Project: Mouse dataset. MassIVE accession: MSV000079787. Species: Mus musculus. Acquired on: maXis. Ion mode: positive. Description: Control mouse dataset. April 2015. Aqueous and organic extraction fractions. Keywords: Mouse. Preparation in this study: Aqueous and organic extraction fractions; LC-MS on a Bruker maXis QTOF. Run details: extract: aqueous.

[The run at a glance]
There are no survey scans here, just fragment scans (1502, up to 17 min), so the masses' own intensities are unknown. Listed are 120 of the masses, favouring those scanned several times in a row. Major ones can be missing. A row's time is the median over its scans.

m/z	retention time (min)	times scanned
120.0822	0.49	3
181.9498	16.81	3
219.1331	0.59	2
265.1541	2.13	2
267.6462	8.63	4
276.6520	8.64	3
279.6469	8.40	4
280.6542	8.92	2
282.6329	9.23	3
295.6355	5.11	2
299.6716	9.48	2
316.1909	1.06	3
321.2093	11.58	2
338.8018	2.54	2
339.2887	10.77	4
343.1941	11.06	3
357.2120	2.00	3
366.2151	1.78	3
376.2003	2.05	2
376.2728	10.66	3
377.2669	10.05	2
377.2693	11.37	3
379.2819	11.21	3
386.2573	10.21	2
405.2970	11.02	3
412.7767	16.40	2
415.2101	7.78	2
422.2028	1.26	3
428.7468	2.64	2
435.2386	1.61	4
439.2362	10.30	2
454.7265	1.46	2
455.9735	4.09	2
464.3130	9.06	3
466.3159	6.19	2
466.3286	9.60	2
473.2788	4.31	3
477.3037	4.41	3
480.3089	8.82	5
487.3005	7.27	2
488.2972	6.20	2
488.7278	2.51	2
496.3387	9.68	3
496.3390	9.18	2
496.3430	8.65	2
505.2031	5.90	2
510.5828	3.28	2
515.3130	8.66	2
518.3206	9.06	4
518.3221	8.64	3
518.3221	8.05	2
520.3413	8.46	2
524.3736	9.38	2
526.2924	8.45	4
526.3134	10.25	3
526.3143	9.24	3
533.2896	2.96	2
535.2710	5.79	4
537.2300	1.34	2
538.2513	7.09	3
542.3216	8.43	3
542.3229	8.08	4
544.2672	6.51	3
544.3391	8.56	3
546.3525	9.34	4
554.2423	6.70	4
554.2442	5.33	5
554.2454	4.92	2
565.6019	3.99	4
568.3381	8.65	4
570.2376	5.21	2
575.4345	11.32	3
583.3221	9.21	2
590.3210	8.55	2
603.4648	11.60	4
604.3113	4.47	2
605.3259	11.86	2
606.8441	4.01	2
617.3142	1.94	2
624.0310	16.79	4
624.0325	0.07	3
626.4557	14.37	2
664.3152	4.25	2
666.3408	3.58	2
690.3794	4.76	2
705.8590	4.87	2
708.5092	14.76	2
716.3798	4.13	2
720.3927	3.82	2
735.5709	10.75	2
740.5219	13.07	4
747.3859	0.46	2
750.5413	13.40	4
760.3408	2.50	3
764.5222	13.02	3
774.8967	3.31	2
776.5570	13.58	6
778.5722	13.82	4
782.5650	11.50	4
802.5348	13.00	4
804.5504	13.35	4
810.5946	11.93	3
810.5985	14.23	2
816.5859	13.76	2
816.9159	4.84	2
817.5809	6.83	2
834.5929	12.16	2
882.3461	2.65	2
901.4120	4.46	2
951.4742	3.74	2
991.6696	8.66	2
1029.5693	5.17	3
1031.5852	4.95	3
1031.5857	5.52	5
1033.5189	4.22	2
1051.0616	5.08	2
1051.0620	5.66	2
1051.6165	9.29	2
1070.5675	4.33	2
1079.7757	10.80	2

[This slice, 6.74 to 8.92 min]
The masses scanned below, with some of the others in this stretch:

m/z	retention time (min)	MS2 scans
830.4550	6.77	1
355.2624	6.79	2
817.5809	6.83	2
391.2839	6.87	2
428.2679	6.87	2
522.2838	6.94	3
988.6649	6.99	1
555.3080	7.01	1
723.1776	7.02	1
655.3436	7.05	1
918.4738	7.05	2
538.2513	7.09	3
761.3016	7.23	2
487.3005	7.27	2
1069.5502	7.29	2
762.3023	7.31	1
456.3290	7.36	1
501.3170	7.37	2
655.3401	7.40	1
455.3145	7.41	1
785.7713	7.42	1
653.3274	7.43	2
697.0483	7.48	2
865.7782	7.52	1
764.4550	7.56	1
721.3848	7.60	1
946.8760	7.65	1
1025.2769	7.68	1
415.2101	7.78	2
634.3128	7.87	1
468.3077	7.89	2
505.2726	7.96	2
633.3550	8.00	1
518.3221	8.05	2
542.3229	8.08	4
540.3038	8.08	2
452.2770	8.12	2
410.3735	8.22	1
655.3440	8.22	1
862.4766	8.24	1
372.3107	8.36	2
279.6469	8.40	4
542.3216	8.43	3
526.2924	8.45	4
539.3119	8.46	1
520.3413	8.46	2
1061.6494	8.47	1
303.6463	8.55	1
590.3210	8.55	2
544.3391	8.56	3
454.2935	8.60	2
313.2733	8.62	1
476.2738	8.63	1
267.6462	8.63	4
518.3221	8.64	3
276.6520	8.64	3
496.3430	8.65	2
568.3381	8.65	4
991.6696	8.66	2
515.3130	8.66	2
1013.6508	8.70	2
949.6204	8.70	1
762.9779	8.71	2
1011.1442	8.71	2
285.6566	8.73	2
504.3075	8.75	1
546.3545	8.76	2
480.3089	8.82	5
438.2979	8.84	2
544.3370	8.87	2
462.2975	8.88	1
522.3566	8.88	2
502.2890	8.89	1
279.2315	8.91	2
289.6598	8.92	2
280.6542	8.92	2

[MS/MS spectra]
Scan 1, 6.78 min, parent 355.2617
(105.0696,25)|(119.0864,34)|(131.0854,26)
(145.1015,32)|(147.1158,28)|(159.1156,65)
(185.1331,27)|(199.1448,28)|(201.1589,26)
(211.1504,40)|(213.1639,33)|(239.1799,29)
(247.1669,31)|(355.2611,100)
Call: Ion formula C24H35O2+; adduct and structure open. Estimated probability 1.00. Class: Steroids and steroid derivatives.
Annotated peaks: m/z 105.0696 C8H9+; m/z 119.0864 C9H11+; m/z 131.0854 C10H11+; m/z 145.1015 C11H13+; m/z 147.1158 C11H15+; m/z 159.1156 C12H15+; m/z 185.1331 C14H17+; m/z 213.1639 C16H21+; m/z 239.1799 C18H23+; m/z 247.1669 C16H23O2+; m/z 355.2611 precursor

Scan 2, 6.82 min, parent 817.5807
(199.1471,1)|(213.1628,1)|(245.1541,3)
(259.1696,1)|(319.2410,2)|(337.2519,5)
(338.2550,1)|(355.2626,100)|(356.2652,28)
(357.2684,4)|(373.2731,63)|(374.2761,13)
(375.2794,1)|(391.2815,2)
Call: Ion formula C48H81O10+; adduct and structure open. Estimated probability 1.00. Class: Steroids and steroid derivatives.
Annotated peaks: m/z 337.2519 C24H33O+; m/z 355.2626 C24H35O2+; m/z 373.2731 C24H37O3+

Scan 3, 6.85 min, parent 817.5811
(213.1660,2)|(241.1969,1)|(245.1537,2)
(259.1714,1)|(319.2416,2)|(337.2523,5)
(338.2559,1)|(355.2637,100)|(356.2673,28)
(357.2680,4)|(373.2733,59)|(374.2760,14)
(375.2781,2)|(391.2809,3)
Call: Ion formula C48H81O10+; adduct and structure open. Estimated probability 1.00. Class: Steroids and steroid derivatives.
Annotated peaks: m/z 337.2523 C24H33O+; m/z 355.2637 C24H35O2+; m/z 373.2733 C24H37O3+

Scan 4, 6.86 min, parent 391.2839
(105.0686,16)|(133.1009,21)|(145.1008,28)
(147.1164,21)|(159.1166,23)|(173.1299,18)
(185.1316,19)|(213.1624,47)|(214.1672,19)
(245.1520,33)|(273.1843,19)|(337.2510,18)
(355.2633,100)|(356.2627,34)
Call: Ion C24H39O4+, likely [M+H-H2O]+ of C24H40O5; structure open. Estimated probability 0.92. Class: Steroids and steroid derivatives.
Annotated peaks: m/z 105.0686 C8H9+; m/z 133.1009 C10H13+; m/z 145.1008 C11H13+; m/z 147.1164 C11H15+; m/z 159.1166 C12H15+; m/z 185.1316 C14H17+; m/z 213.1624 C16H21+; m/z 245.1520 C16H21O2+; m/z 273.1843 C18H25O2+; m/z 337.2510 C24H33O+ loss of 3 H2O; m/z 355.2633 C24H35O2+ loss of 2 H2O
Structure candidates, most likely first: 3alpha,12alpha-Dihydroxy-5beta-chol-8-en-24-oic Acid, CC(CCC(=O)O)C1CCC2C3=C(CC(O)C21C)C1(C)CCC(O)CC1CC3 as [M+H]+, p=0.16; cholic acid, CC(CCC(=O)O)C1CCC2C3C(O)CC4CC(O)CCC4(C)C3CC(O)C12C as [M+H-H2O]+, p=0.10; avicholic acid, CC(CCC(=O)O)C1C(O)CC2C3C(O)CC4CC(O)CCC4(C)C3CCC21C as [M+H-H2O]+, p=0.03; something else, p=0.71

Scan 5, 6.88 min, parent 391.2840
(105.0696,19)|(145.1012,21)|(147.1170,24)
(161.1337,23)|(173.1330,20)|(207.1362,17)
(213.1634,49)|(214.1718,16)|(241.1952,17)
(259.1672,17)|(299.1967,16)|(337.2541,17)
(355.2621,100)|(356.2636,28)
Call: Ion formula C24H39O4+; adduct and structure open. Estimated probability 1.00.
Annotated peaks: m/z 105.0696 C8H9+; m/z 145.1012 C11H13+; m/z 147.1170 C11H15+; m/z 161.1337 C12H17+; m/z 173.1330 C13H17+; m/z 207.1362 C13H19O2+; m/z 213.1634 C16H21+; m/z 241.1952 C18H25+; m/z 259.1672 C17H23O2+; m/z 337.2541 C24H33O+ loss of 3 H2O; m/z 355.2621 C24H35O2+ loss of 2 H2O

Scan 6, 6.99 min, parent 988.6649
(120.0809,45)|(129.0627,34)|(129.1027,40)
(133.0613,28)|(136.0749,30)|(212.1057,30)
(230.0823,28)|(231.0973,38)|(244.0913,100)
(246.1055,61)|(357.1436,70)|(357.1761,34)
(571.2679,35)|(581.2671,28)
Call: No annotation.

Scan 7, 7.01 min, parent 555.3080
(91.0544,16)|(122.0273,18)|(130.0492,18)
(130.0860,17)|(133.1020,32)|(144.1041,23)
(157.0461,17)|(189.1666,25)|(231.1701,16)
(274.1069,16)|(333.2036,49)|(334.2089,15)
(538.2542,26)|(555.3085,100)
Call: Low-mass fragments fit 133.1020 C10H13+, 91.0544 C7H7+.

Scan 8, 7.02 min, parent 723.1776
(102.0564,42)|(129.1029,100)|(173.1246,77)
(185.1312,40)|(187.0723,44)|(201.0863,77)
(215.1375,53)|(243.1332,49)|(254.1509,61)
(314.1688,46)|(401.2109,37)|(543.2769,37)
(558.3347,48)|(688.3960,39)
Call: Low-mass fragments fit 102.0564 C4H8NO2+.

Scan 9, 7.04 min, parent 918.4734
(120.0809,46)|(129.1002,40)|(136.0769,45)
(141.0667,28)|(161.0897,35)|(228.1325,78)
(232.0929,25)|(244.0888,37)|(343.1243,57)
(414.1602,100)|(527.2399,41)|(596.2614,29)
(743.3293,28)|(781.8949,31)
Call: No annotation.

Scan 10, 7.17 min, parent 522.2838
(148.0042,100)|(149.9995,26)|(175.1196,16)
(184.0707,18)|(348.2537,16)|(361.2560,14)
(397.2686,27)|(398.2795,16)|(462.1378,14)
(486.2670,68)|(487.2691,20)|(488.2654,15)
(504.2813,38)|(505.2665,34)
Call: Ion formula C26H45NNaO6S+; adduct and structure open. Estimated probability 0.99. Class: Steroids and steroid derivatives.
Annotated peaks: m/z 397.2686 C24H38NaO3+
Structure candidates for C26H45NO6S [M+Na]+, most likely first: Taurodeoxycholic acid, CC(CCC(=O)NCCS(=O)(=O)O)C1CCC2C3CCC4CC(O)CCC4(C)C3CC(O)C12C, p=0.28; something else, p=0.72

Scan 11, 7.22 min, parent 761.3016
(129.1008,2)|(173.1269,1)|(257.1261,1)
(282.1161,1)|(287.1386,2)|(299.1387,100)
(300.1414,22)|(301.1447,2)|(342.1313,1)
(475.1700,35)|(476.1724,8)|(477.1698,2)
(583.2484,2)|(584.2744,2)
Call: [M+H]+ of C39H44N4O12; a weak lead is Bilirubin glucuronide, C=CC1=C(C)C(=Cc2[nH]c(Cc3[nH]c(C=C4NC(=O)C(C)=C4C=C)c(C)c3CCC(=O)O)c(CCC(=O)OC3OC(C(=O)O)C(O)C(O)C3O)c2C)NC1=O or something close to it. Estimated probability 0.52. Class: Tetrapyrroles and derivatives.
Annotated peaks: m/z 299.1387 C17H19N2O3+
Structure candidates for C39H44N4O12 [M+H]+, most likely first: Bilirubin glucuronide, C=CC1=C(C)C(=Cc2[nH]c(Cc3[nH]c(C=C4NC(=O)C(C)=C4C=C)c(C)c3CCC(=O)O)c(CCC(=O)OC3OC(C(=O)O)C(O)C(O)C3O)c2C)NC1=O, p=0.23; mono(glucosyluronic acid)bilirubin, C=CC1=C(C)C(=Cc2[nH]c(Cc3[nH]c(C=C4NC(=O)C(C)=C4C=C)c(C)c3CCC(=O)OC3OC(C(=O)O)C(O)C(O)C3O)c(CCC(=O)O)c2C)NC1=O, p=0.21; C=CC1=C(C)C(=Cc2[nH]c(Cc3[nH]c(C=C4NC(=O)C(C)=C4C=C)c(C)c3CCC(=O)O)c(CCC(=O)OC3C(O)C(O)OC(C(=O)O)C3O)c2C)NC1=O, p=0.03; C=CC1=C(C)C(=Cc2[nH]c(Cc3[nH]c(C=C4NC(=O)C(C)=C4C=C)c(C)c3CCC(=O)O)c(CCC(=O)OC3C(O)OC(C(=O)O)C(O)C3O)c2C)NC1=O, p=0.03; something else, p=0.50

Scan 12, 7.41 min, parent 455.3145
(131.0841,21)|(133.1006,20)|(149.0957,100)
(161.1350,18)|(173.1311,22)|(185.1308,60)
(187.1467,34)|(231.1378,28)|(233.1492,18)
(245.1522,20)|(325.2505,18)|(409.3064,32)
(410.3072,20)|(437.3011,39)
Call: Ion formula C29H43O4+; adduct and structure open. Estimated probability 1.00.
Annotated peaks: m/z 131.0841 C10H11+; m/z 133.1006 C10H13+; m/z 149.0957 C10H13O+; m/z 173.1311 C13H17+; m/z 185.1308 C14H17+; m/z 187.1467 C14H19+; m/z 231.1378 C15H19O2+; m/z 245.1522 C16H21O2+; m/z 325.2505 C23H33O+; m/z 409.3064 C28H41O2+ loss of CH2O2; m/z 437.3011 C29H41O3+ loss of H2O

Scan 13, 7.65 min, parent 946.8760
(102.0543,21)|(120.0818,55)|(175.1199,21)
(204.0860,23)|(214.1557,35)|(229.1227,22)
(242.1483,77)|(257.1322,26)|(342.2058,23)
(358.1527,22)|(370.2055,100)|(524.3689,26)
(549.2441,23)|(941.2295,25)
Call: Best ion formula, uncertain: C60H116NO6+. Much of the strong signal is not assigned to this ion.

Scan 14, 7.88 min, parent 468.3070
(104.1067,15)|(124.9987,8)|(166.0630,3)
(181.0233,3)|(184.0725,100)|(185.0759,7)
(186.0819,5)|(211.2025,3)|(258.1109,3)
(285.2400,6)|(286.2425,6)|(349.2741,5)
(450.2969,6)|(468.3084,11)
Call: [M+H]+ of LPC 14:0, C22H46NO7P (rule-based lipid annotation).
Annotated peaks: m/z 104.1067 C5H14NO+; m/z 124.9987 C2H6O4P+; m/z 184.0725 C5H15NO4P+; m/z 285.2400 C17H33O3+; m/z 450.2969 C22H45NO6P+ loss of H2O; m/z 468.3084 precursor

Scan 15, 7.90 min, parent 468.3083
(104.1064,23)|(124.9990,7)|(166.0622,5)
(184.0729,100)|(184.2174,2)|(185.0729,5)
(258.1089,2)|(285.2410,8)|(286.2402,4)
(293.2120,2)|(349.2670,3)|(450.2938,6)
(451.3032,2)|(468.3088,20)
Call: Fragments are those of a lysophosphatidylcholine. Mass fits LPC 14:0, C22H46NO7P, as [M+H]+. The spectrum gives chain length, not branching or attachment site.
Annotated peaks: m/z 104.1064 C5H14NO+; m/z 124.9990 C2H6O4P+; m/z 166.0622 C5H13NO3P+; m/z 184.0729 C5H15NO4P+; m/z 285.2410 C17H33O3+; m/z 450.2938 C22H45NO6P+ loss of H2O; m/z 468.3088 precursor

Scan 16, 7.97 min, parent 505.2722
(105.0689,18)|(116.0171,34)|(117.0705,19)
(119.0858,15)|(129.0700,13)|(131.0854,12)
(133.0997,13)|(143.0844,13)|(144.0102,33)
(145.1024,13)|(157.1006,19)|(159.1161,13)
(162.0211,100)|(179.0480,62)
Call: Best ion formula, uncertain: C27H41N2O5S+. Estimated probability 0.57.
Annotated peaks: m/z 105.0689 C8H9+; m/z 116.0171 C4H6NOS+; m/z 117.0705 C9H9+; m/z 119.0858 C9H11+; m/z 129.0700 C10H9+; m/z 131.0854 C10H11+; m/z 133.0997 C10H13+; m/z 143.0844 C11H11+; m/z 144.0102 C5H6NO2S+; m/z 145.1024 C11H13+; m/z 157.1006 C12H13+; m/z 159.1161 C12H15+; m/z 162.0211 C5H8NO3S+

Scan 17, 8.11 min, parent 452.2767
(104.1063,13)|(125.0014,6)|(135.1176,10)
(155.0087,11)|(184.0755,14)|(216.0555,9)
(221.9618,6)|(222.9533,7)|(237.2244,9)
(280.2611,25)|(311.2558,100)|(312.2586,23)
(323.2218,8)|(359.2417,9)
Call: Ion formula C21H43NO7P+; adduct and structure open. Estimated probability 0.98. Class: Glycerophospholipids.
Annotated peaks: m/z 104.1063 C5H14NO+; m/z 135.1176 C10H15+; m/z 184.0755 C12H10NO+; m/z 280.2611 C18H34NO+; m/z 311.2558 C19H35O3+; m/z 323.2218 C19H31O4+

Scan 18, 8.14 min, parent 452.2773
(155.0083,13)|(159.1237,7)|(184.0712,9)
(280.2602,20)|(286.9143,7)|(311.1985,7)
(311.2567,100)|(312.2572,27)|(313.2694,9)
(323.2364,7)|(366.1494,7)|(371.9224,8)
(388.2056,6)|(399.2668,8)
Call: Ion formula C21H43NO7P+; adduct and structure open. Estimated probability 0.96. Class: Glycerophospholipids.
Annotated peaks: m/z 311.1985 C14H32O5P+; m/z 311.2567 C19H35O3+; m/z 323.2364 C16H36O4P+

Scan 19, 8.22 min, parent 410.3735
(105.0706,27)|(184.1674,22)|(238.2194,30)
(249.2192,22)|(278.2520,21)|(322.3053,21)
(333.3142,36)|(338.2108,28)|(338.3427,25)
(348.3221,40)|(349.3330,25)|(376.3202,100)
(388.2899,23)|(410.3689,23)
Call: Low-mass fragments fit 105.0706 C8H9+.

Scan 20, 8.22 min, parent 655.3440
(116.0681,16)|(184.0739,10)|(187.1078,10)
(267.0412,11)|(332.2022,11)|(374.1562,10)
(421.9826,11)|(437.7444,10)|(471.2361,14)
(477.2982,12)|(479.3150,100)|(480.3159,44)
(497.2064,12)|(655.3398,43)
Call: Precursor loses C6H8O6 to 479.3150.

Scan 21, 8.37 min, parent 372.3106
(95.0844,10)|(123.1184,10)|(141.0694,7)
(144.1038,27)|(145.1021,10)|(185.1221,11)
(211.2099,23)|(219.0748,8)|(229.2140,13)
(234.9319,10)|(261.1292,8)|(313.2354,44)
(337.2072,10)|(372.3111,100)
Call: Best ion formula, uncertain: C21H42NO4+.

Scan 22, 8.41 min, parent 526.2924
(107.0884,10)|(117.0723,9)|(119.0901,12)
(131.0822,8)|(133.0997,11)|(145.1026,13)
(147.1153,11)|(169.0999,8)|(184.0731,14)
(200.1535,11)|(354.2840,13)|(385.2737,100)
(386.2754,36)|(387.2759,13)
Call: Ion formula C27H45NO7P+; adduct and structure open. Estimated probability 0.98. Class: Glycerophospholipids.
Annotated peaks: m/z 133.0997 C10H13+; m/z 145.1026 C11H13+; m/z 147.1153 C11H15+; m/z 184.0731 C5H15NO4P+; m/z 385.2737 C25H37O3+

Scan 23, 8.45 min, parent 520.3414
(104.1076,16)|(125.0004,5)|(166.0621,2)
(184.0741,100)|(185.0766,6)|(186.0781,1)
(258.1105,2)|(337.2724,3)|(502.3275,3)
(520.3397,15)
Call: Fragments are those of a lysophosphatidylcholine. Mass fits LPC 18:2, C26H50NO7P, as [M+H]+.
Annotated peaks: m/z 104.1076 C5H14NO+; m/z 125.0004 C2H6O4P+; m/z 520.3397 precursor

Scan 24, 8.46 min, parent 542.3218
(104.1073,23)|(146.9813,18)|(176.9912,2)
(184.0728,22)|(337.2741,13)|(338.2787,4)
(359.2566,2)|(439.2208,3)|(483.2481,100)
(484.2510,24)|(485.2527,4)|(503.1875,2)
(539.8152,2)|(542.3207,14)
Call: Elutes with scan 23, and together they fit one molecule, C26H50NO7P, as [M+H]+ there and [M+Na]+ here. That would make the ion C26H50NNaO7P+.
Annotated peaks: m/z 104.1073 C5H14NO+; m/z 146.9813 C2H5NaO4P+; m/z 483.2481 C23H41NaO7P+ loss of C3H9N; m/z 542.3207 precursor

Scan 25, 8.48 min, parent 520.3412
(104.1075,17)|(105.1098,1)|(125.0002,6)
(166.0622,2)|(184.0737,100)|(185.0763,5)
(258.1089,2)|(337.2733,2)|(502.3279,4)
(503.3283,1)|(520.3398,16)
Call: Level 3: LPC 18:2 | C26H50NO7P | [M+H]+.
Annotated peaks: m/z 104.1075 C5H14NO+; m/z 125.0002 C2H6O4P+; m/z 184.0737 C5H15NO4P+; m/z 520.3398 precursor

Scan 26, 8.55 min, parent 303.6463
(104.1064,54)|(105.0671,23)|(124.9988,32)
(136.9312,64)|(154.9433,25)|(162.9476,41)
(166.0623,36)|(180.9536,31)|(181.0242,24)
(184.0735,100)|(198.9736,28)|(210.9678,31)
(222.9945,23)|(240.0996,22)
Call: Not annotated.

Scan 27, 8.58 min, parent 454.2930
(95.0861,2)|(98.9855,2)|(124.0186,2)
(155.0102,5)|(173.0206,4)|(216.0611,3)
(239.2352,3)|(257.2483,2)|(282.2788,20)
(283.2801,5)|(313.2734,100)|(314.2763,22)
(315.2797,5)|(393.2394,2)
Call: [M+H]+ of LPE 16:0, C21H44NO7P (rule-based lipid annotation). Branching and the place of the chain on the backbone are not determined.
Annotated peaks: m/z 155.0102 C3H8O5P+; m/z 282.2788 C18H36NO+; m/z 313.2734 C19H37O3+

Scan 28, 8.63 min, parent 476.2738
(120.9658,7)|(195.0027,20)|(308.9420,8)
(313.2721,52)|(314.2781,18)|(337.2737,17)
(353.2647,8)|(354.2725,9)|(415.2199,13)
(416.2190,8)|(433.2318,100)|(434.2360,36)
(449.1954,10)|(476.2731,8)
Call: Comes out with scan 27, and the two masses fit one molecule, C21H44NO7P, as [M+H]+ there and [M+Na]+ here. Level 3: C21H44NO7P | [M+Na]+ | LPE 16:0 or isomer. The spectrum gives chain length, not branching or attachment site.
Annotated peaks: m/z 195.0027 C3H9NaO6P+; m/z 313.2721 C19H37O3+; m/z 353.2647 C19H38NaO4+; m/z 415.2199 C19H37NaO6P+ loss of C2H7NO; m/z 433.2318 C19H39NaO7P+ loss of C2H5N; m/z 476.2731 precursor

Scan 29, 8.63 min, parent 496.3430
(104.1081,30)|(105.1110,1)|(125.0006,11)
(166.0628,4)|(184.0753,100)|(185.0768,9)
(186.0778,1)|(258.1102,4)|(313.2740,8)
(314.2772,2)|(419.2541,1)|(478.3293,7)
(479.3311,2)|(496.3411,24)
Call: C24H50NO7P, seen as [M+H]+: LPC 16:0. Compound class: lysophosphatidylcholine.
Annotated peaks: m/z 104.1081 C5H14NO+; m/z 125.0006 C2H6O4P+; m/z 166.0628 C5H13NO3P+; m/z 184.0753 C12H10NO+; m/z 313.2740 C19H37O3+; m/z 419.2541 C21H40O6P+; m/z 478.3293 C24H49NO6P+ loss of H2O; m/z 496.3411 precursor

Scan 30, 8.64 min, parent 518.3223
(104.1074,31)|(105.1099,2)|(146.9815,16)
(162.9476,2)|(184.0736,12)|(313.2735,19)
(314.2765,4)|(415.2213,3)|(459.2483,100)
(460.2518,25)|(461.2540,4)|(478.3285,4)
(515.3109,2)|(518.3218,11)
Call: Appears at about the same time as scan 29, and together they fit one molecule, C24H50NO7P, as [M+H]+ there and [M+Na]+ here. Lipid LPC 16:0 (C24H50NO7P, [M+Na]+); chains and positions are not fixed. Estimated probability 0.96.
Annotated peaks: m/z 104.1074 C5H14NO+; m/z 146.9815 C2H5NaO4P+; m/z 313.2735 C19H37O3+; m/z 459.2483 C21H41NaO7P+ loss of C3H9N

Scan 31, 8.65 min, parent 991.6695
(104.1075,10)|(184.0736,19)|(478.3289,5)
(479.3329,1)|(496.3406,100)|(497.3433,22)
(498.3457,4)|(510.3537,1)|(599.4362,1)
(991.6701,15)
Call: Ion formula C48H101N2O14P2+; adduct and structure open. Estimated probability 0.98. Class: Glycerophospholipids.
Annotated peaks: m/z 104.1075 C5H14NO+; m/z 184.0736 C5H15NO4P+; m/z 991.6701 precursor

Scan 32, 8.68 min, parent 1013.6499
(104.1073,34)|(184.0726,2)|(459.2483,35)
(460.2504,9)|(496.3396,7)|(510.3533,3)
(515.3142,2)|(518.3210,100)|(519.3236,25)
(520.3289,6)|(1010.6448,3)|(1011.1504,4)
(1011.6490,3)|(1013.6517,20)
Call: Ion formula C48H100N2NaO14P2+; adduct and structure open. Estimated probability 0.99. Class: Glycerophospholipids.
Annotated peaks: m/z 104.1073 C5H14NO+

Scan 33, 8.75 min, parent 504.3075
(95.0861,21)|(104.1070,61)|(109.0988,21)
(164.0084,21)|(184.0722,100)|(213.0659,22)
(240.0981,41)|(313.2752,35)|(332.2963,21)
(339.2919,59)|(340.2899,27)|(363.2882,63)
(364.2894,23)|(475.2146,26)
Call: Best ion formula, uncertain: C25H47NO7P+. Estimated probability 0.56.
Annotated peaks: m/z 95.0861 C7H11+; m/z 104.1070 C5H14NO+; m/z 184.0722 C5H15NO4P+; m/z 213.0659 C10H14O3P+; m/z 240.0981 C8H19NO5P+; m/z 313.2752 C19H37O3+; m/z 332.2963 C22H38NO+; m/z 363.2882 C23H39O3+

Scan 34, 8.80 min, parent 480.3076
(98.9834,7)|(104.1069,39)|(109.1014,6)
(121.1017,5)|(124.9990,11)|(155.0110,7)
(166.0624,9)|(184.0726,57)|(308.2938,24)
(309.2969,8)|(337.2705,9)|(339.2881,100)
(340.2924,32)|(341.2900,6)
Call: Ion formula C23H47NO7P+; adduct and structure open. Estimated probability 1.00.
Annotated peaks: m/z 98.9834 H4O4P+; m/z 104.1069 C5H14NO+; m/z 109.1014 C8H13+; m/z 121.1017 C9H13+; m/z 124.9990 C2H6O4P+; m/z 155.0110 C3H8O5P+; m/z 166.0624 C5H13NO3P+; m/z 184.0726 C5H15NO4P+; m/z 308.2938 C20H38NO+; m/z 337.2705 C21H37O3+; m/z 339.2881 C21H39O3+

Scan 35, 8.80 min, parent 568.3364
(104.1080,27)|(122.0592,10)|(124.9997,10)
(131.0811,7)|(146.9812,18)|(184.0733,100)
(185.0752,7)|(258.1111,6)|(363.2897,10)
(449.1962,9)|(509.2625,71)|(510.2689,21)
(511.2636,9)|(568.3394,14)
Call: Ion formula C28H52NNaO7P+; adduct and structure open. Estimated probability 0.97. Class: Glycerophospholipids. This ion alone may not settle the call.
Annotated peaks: m/z 104.1080 C5H14NO+; m/z 122.0592 C7H8NO+; m/z 146.9812 C2H5NaO4P+; m/z 509.2625 C25H43NaO7P+ loss of C3H9N

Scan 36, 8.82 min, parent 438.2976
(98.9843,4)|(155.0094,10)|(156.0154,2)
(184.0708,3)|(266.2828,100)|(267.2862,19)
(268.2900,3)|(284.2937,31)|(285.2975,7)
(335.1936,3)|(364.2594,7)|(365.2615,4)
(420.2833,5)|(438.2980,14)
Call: Level 3: C21H44NO6P | [M+H]+ | LPE O-16:1 or isomer. Compound class: ether lysophosphatidylethanolamine.
Annotated peaks: m/z 98.9843 H4O4P+; m/z 155.0094 C3H8O5P+; m/z 266.2828 C18H36N+; m/z 284.2937 C18H38NO+; m/z 364.2594 C18H39NO4P+ loss of C3H6O2; m/z 420.2833 C21H43NO5P+ loss of H2O; m/z 438.2980 precursor

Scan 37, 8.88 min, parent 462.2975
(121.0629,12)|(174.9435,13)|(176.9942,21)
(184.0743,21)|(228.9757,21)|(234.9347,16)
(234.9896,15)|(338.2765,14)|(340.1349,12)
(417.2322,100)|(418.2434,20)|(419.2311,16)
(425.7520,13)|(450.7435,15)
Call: Best ion formula, uncertain: C25H45KNO4+. This ion alone may not settle the call. Much of the strong signal is not assigned to this ion.

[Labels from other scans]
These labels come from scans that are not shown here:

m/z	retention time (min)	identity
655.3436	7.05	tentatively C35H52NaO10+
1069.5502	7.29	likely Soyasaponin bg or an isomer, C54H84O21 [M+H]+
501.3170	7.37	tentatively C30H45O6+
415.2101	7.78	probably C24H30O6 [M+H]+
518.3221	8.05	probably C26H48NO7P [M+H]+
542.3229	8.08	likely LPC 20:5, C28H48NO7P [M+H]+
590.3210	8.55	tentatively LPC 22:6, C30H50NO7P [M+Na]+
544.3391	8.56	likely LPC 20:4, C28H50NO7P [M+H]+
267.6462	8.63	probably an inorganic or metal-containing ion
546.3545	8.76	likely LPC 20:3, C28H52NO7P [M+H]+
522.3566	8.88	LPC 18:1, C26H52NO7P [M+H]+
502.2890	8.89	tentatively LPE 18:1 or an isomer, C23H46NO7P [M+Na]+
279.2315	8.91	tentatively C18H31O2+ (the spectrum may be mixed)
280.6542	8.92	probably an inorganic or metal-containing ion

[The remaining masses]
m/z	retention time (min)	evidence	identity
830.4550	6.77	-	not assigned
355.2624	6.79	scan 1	C24H35O2+
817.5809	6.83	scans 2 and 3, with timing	probably [2M+H]+ of the molecule that gives 391.2839 (C24H40O5)
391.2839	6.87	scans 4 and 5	probably C24H40O5 [M+H-H2O]+
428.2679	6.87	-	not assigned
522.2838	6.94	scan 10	C26H45NNaO6S+
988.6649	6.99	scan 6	not assigned
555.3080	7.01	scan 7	not assigned
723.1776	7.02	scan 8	not assigned
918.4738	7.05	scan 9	not assigned
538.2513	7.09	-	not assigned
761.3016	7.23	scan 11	tentatively Bilirubin glucuronide or an isomer, C39H44N4O12 [M+H]+
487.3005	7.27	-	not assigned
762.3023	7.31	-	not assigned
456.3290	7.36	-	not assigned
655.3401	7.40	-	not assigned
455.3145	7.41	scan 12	C29H43O4+
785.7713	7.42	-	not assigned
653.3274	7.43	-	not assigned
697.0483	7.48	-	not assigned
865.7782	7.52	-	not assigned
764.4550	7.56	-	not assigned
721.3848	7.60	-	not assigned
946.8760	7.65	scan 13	tentatively C60H116NO6+ (the spectrum may be mixed)
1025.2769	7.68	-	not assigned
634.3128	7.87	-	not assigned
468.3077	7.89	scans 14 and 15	LPC 14:0, C22H46NO7P [M+H]+
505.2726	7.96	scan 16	tentatively C27H41N2O5S+
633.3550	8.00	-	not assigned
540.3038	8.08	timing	probably [M+Na]+ of the molecule that gives 518.3221 (C26H48NO7P)
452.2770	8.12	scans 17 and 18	C21H43NO7P+
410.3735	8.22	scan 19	not assigned
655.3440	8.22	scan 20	not assigned
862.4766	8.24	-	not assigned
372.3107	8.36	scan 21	tentatively C21H42NO4+
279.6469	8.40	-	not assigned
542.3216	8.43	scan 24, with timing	probably [M+Na]+ of the molecule that gives 520.3413 (LPC 18:2)
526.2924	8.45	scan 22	C27H45NO7P+
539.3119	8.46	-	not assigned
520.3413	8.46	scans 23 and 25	LPC 18:2, C26H50NO7P [M+H]+
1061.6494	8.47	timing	probably [2M+Na]+ of the molecule that gives 520.3413 (LPC 18:2)
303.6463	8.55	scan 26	not assigned
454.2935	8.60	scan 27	LPE 16:0, C21H44NO7P [M+H]+
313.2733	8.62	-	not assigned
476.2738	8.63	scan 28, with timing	probably [M+Na]+ of the molecule that gives 454.2935 (LPE 16:0)
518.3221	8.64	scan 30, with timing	probably [M+Na]+ of the molecule that gives 496.3430 (putatively LPC 16:0)
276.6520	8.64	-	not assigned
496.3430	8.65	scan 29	putatively LPC 16:0, C24H50NO7P [M+H]+
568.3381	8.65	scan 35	probably C28H52NNaO7P+
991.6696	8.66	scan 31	C48H101N2O14P2+
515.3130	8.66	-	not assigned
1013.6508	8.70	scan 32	C48H100N2NaO14P2+
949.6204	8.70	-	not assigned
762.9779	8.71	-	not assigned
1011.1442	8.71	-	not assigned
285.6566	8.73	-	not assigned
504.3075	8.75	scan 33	tentatively C25H47NO7P+
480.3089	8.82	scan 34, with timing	probably [M+H]+ of the molecule that gives 502.2890 (tentatively LPE 18:1 or an isomer)
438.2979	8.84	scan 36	tentatively LPE O-16:1 or an isomer, C21H44NO6P [M+H]+
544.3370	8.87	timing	probably [M+Na]+ of the molecule that gives 522.3566 (LPC 18:1)
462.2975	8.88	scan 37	tentatively C25H45KNO4+ (the spectrum may be mixed)
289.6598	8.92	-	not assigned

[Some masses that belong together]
- At 6.87 min, 2 masses probably come from one molecule, C24H40O5: 391.2839 [M+H-H2O]+ and 817.5809 [2M+H]+.
- At 8.05 min, 2 masses probably come from one molecule, C26H48NO7P: 518.3221 [M+H]+ and 540.3038 [M+Na]+.
- At 8.46 min, 3 masses probably come from one molecule, LPC 18:2 (C26H50NO7P): 520.3413 [M+H]+, 542.3216 [M+Na]+ and 1061.6494 [2M+Na]+.
- At 8.60 min, 2 masses probably come from one molecule, LPE 16:0 (C21H44NO7P): 454.2935 [M+H]+ and 476.2738 [M+Na]+.
- At 8.65 min, 2 masses probably come from one molecule, putatively LPC 16:0 (C24H50NO7P): 496.3430 [M+H]+ and 518.3221 [M+Na]+.
- At 8.88 min, 2 masses probably come from one molecule, LPC 18:1 (C26H52NO7P): 522.3566 [M+H]+ and 544.3370 [M+Na]+.
- At 8.89 min, 2 masses probably come from one molecule, tentatively LPE 18:1 or an isomer (C23H46NO7P): 502.2890 [M+Na]+ and 480.3089 [M+H]+.